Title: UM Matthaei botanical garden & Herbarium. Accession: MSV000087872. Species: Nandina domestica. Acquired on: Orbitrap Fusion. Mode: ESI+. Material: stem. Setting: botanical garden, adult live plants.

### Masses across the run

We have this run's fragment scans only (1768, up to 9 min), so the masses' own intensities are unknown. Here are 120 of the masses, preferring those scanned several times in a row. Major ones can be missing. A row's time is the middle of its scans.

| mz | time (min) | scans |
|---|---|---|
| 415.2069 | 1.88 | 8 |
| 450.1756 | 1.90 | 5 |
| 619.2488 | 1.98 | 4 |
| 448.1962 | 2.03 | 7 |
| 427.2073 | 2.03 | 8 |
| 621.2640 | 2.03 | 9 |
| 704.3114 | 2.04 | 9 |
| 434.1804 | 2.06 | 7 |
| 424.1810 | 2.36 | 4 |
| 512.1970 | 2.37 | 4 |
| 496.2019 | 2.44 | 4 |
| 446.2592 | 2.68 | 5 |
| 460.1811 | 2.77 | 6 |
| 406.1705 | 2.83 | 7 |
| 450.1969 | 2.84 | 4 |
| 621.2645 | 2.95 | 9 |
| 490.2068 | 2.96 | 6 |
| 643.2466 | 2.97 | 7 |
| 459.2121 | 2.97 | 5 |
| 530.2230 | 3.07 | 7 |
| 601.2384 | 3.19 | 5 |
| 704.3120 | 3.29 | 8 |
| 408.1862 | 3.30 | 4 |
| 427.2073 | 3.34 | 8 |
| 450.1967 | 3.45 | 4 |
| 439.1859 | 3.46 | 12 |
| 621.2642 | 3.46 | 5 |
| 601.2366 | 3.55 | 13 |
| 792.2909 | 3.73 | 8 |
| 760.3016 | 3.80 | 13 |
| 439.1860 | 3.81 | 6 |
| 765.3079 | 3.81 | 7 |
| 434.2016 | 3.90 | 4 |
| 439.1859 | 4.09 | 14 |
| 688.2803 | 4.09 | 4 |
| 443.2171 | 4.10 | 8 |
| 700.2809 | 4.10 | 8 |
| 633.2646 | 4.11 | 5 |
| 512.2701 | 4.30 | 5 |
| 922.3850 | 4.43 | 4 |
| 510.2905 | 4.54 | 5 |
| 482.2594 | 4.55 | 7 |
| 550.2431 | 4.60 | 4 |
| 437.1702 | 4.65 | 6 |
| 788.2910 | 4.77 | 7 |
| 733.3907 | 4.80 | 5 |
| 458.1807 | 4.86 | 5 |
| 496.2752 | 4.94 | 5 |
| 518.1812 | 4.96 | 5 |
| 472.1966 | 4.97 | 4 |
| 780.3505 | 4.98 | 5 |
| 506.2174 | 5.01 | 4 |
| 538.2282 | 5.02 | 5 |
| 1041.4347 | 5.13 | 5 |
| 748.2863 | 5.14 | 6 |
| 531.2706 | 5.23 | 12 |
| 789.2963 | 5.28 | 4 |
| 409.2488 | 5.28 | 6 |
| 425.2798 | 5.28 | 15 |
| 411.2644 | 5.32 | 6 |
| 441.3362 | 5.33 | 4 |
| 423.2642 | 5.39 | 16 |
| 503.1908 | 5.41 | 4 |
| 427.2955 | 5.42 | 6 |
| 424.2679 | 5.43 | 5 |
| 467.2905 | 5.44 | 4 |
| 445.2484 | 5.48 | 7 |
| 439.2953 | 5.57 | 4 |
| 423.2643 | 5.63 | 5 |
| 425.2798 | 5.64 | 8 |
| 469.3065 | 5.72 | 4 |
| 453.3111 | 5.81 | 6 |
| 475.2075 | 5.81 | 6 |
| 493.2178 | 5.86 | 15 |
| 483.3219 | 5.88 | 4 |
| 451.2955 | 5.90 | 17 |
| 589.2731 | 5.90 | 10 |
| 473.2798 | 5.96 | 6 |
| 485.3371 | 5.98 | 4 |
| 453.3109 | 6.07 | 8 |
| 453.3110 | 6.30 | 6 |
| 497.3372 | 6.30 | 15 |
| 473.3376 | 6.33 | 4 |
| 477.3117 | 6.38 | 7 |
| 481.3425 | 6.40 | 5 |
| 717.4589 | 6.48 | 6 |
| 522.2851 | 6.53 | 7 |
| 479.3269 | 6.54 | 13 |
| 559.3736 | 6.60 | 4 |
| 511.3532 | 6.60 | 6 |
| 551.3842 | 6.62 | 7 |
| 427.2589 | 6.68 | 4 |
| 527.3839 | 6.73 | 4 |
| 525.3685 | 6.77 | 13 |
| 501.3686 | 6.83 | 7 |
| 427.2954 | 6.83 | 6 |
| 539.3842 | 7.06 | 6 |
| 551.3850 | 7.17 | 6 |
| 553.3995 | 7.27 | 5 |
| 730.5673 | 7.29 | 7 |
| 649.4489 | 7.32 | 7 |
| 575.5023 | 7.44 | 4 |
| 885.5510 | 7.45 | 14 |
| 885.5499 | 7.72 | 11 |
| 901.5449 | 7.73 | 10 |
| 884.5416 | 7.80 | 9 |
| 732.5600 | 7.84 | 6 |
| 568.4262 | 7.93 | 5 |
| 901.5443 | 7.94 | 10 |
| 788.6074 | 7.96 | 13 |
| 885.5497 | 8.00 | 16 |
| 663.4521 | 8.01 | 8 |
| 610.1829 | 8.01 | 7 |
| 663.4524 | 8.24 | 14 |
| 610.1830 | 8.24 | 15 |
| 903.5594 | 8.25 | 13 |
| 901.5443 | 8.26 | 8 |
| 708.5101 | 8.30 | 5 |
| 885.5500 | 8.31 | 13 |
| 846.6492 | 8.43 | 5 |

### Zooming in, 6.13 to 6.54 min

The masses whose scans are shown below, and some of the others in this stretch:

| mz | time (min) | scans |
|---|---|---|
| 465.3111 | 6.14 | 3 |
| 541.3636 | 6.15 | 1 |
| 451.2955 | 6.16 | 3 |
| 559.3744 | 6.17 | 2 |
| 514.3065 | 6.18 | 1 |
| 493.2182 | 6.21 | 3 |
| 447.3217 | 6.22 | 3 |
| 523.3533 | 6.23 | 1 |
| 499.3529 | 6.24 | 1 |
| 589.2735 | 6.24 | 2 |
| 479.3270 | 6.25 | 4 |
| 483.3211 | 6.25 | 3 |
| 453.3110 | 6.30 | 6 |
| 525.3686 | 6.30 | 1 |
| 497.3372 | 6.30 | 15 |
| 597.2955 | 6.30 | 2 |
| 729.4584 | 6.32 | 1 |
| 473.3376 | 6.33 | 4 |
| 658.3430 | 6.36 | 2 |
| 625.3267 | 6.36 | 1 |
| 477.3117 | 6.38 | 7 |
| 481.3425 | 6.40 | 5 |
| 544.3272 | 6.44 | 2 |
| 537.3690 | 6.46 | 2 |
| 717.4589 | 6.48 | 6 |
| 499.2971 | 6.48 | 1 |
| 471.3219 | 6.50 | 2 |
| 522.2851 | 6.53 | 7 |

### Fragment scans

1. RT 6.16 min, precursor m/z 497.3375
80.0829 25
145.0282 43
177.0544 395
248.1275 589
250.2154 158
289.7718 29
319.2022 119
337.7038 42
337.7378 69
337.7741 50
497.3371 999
Tentative composition C30H45N2O4+. Estimated probability 0.84.
Peaks:
145.0282: C9H5O2+
248.1275: C14H18NO3+
250.2154: C16H28NO+
319.2022: C18H27N2O3+
497.3371: C30H45N2O4+ precursor

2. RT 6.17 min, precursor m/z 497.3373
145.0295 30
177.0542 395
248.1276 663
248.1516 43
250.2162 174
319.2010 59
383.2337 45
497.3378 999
Tentative composition C30H45N2O4+. Estimated probability 0.84.
Peaks:
248.1276: C14H18NO3+
250.2162: C16H28NO+
319.2010: C18H27N2O3+
383.2337: C23H31N2O3+
497.3378: C30H45N2O4+ precursor

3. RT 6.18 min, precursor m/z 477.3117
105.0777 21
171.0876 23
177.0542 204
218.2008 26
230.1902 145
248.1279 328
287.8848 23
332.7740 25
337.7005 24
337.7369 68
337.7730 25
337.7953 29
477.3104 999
Tentative composition C30H41N2O3+. Estimated probability 0.73.
Peaks:
230.1902: C16H24N+
248.1279: C14H18NO3+
477.3104: C30H41N2O3+ precursor

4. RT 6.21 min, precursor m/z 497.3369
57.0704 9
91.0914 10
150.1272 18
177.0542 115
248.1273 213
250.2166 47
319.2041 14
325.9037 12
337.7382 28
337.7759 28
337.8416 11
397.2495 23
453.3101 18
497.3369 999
Tentative composition C30H45N2O4+. Estimated probability 0.84.
Peaks:
57.0704: C4H9+
150.1272: C10H16N+
248.1273: C14H18NO3+
250.2166: C16H28NO+
397.2495: C24H33N2O3+
453.3101: C28H41N2O3+ (loss of C2H4O)
497.3369: C30H45N2O4+ precursor

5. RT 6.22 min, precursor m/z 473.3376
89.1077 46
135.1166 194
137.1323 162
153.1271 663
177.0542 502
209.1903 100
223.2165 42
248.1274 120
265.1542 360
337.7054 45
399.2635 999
Tentative composition C28H45N2O4+. Estimated probability 0.58.
Peaks:
89.1077: C4H13N2+
135.1166: C10H15+
137.1323: C10H17+
153.1271: C10H17O+
209.1903: C14H25O+
223.2165: C14H27N2+
248.1274: C14H18NO3+
265.1542: C14H21N2O3+
399.2635: C24H35N2O3+ (loss of C4H10O)

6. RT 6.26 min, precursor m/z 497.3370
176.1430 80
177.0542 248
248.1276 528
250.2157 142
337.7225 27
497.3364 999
Tentative composition C30H45N2O4+. Estimated probability 0.84.
Peaks:
176.1430: C12H18N+
248.1276: C14H18NO3+
250.2157: C16H28NO+
497.3364: C30H45N2O4+ precursor

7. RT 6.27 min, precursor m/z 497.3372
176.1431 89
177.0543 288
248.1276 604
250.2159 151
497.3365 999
Tentative composition C30H45N2O4+. Estimated probability 0.84.
Peaks:
176.1431: C12H18N+
248.1276: C14H18NO3+
250.2159: C16H28NO+
497.3365: C30H45N2O4+ precursor

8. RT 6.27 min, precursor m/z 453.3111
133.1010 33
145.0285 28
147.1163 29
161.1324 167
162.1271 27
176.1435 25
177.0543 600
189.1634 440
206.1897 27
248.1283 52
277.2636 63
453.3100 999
Ion C28H41N2O3+, likely [M+H]+ of C28H40N2O3; structure open. Estimated probability 0.86.
Peaks:
133.1010: C10H13+
145.0285: C9H5O2+
147.1163: C11H15+
161.1324: C12H17+
162.1271: C11H16N+
176.1435: C12H18N+
189.1634: C14H21+
206.1897: C14H24N+
248.1283: C14H18NO3+
277.2636: C18H33N2+
453.3100: C28H41N2O3+ precursor

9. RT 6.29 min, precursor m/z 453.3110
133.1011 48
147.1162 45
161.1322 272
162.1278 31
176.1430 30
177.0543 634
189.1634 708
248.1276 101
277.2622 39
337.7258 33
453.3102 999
Composition C28H41N2O3+; not identified further. Estimated probability 0.97.
Peaks:
133.1011: C10H13+
147.1162: C11H15+
161.1322: C12H17+
162.1278: C11H16N+
176.1430: C12H18N+
189.1634: C14H21+
248.1276: C14H18NO3+
453.3102: C28H41N2O3+ precursor

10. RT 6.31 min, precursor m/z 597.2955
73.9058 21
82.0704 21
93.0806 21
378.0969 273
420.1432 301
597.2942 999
Tentative formulas, best first: C36H41N2O6+ 0.15. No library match.

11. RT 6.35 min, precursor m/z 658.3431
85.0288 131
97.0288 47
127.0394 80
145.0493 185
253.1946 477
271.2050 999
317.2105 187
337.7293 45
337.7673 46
Ion C32H52NO13+, likely [M+NH4]+ of C32H48O13; structure open. Estimated probability 0.98. Likely class: Prenol lipids.
Peaks:
85.0288: C4H5O2+
97.0288: C5H5O2+
127.0394: C6H7O3+
145.0493: C6H9O4+
253.1946: C19H25+
271.2050: C19H27O+
317.2105: C20H29O3+

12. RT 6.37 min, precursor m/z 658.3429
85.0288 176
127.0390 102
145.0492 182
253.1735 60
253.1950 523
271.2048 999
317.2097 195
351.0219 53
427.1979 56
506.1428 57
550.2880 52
Ion C32H52NO13+, likely [M+NH4]+ of C32H48O13; structure open. Estimated probability 0.98. Likely class: Prenol lipids.
Peaks:
85.0288: C4H5O2+
127.0390: C6H7O3+
145.0492: C6H9O4+
253.1950: C19H25+
271.2048: C19H27O+
317.2097: C20H29O3+

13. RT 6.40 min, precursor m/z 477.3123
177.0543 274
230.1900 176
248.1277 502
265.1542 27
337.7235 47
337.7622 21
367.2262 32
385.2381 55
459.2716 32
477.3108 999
Tentative composition C30H41N2O3+. Estimated probability 0.73.
Peaks:
230.1900: C16H24N+
248.1277: C14H18NO3+
265.1542: C14H21N2O3+
367.2262: C24H31O3+
477.3108: C30H41N2O3+ precursor

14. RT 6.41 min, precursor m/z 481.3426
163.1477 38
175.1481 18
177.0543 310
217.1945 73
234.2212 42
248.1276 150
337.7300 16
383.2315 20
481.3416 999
Tentative formulas, best first: C30H45N2O3+ 0.64. The first would be C30H44N2O3 as [M+H]+. Assuming C30H45N2O3+: peaks explained: 383.2315 C23H31N2O3+, 248.1276 C14H18NO3+, 234.2212 C16H28N+, 217.1945 C16H25+, 175.1481 C13H19+, 163.1477 C12H19+. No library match.

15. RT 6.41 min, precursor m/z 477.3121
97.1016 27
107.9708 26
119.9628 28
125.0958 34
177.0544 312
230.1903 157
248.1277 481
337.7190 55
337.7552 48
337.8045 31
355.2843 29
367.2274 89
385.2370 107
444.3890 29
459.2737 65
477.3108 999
Tentative composition C30H41N2O3+. Estimated probability 0.73.
Peaks:
97.1016: C7H13+
125.0958: C8H13O+
230.1903: C16H24N+
248.1277: C14H18NO3+
367.2274: C24H31O3+
477.3108: C30H41N2O3+ precursor

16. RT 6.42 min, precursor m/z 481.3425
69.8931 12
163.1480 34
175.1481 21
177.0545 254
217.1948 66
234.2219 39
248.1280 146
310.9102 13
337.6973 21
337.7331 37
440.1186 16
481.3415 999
Tentative formulas, best first: C30H45N2O3+ 0.83. The first would be C30H44N2O3 as [M+H]+. Assuming C30H45N2O3+: assigned ions: 248.1280 C14H18NO3+, 234.2219 C16H28N+, 217.1948 C16H25+, 175.1481 C13H19+, 163.1480 C12H19+. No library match.

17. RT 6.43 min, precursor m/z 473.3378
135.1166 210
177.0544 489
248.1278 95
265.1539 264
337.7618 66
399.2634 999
Tentative composition C28H45N2O4+. Estimated probability 0.57.
Peaks:
135.1166: C10H15+
248.1278: C14H18NO3+
265.1539: C14H21N2O3+
399.2634: C24H35N2O3+ (loss of C4H10O)

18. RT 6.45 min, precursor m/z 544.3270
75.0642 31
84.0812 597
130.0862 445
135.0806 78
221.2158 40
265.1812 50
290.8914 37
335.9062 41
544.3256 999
Tentative composition C31H46NO7+. Estimated probability 0.67.
Peaks:
84.0812: C5H10N+
130.0862: C6H12NO2+
135.0806: C9H11O+
544.3256: C31H46NO7+ precursor

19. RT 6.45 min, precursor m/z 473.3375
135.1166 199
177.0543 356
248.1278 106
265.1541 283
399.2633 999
Tentative composition C28H45N2O4+. Estimated probability 0.57.
Peaks:
135.1166: C10H15+
248.1278: C14H18NO3+
265.1541: C14H21N2O3+
399.2633: C24H35N2O3+ (loss of C4H10O)

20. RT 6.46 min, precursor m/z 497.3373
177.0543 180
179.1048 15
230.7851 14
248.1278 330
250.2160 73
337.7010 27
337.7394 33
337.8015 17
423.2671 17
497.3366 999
Tentative composition C30H45N2O4+. Estimated probability 0.84.
Peaks:
248.1278: C14H18NO3+
250.2160: C16H28NO+
497.3366: C30H45N2O4+ precursor

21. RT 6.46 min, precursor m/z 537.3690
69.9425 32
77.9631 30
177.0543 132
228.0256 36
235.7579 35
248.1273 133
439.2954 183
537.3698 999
Tentative formulas, best first: C33H49N2O4+ 0.12. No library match.

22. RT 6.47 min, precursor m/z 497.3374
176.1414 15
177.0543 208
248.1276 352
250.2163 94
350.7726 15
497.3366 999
Tentative composition C30H45N2O4+. Estimated probability 0.84.
Peaks:
248.1276: C14H18NO3+
250.2163: C16H28NO+
497.3366: C30H45N2O4+ precursor

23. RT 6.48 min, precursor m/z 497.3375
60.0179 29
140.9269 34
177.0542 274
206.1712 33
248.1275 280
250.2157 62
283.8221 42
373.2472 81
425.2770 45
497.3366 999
Tentative composition C30H45N2O4+. Estimated probability 0.84.
Peaks:
248.1275: C14H18NO3+
250.2157: C16H28NO+
373.2472: C22H33N2O3+
497.3366: C30H45N2O4+ precursor

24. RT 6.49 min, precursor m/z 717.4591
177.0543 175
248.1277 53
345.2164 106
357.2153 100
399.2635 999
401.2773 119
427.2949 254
Tentative formulas, best first: C40H66N2O7P+ 0.29. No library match.

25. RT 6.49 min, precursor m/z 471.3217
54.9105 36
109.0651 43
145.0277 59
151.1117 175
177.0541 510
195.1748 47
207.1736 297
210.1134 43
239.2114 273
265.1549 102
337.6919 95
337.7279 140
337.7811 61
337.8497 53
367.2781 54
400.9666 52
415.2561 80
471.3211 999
Tentative composition C28H43N2O4+. Estimated probability 0.80.
Peaks:
109.0651: C7H9O+
145.0277: C9H5O2+
151.1117: C10H15O+
195.1748: C13H23O+
207.1736: C14H23O+
239.2114: C14H27N2O+
265.1549: C14H21N2O3+
471.3211: C28H43N2O4+ precursor

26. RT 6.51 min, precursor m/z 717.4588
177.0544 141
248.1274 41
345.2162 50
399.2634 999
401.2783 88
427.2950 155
Tentative formulas, best first: C40H66N2O7P+ 0.16. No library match.

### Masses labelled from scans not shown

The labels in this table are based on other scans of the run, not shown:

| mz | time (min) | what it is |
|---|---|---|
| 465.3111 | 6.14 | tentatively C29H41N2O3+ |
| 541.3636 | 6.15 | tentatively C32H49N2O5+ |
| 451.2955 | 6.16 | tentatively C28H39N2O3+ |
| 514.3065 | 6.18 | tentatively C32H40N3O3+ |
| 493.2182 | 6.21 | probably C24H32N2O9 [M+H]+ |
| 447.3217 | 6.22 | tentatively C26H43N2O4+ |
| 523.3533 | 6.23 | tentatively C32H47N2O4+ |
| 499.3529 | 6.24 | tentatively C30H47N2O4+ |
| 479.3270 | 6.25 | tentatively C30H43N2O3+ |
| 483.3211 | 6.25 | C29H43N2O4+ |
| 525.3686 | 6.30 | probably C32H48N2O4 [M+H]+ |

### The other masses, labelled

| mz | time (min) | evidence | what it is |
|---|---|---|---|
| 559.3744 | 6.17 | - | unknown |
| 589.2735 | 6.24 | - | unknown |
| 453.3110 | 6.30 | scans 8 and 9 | probably C28H40N2O3 [M+H]+ |
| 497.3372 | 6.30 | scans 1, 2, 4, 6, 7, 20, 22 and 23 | tentatively C30H45N2O4+ |
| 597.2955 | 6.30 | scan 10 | unknown |
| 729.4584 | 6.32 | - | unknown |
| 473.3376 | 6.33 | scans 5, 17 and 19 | tentatively C28H45N2O4+ |
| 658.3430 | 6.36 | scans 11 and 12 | probably C32H48O13 [M+NH4]+ |
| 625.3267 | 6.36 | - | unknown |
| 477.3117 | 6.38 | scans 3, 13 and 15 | tentatively C30H41N2O3+ |
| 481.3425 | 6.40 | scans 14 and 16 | unknown |
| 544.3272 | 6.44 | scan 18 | tentatively C31H46NO7+ |
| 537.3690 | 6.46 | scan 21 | unknown |
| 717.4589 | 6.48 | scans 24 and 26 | unknown |
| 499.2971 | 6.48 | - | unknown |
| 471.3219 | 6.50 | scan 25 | tentatively C28H43N2O4+ |
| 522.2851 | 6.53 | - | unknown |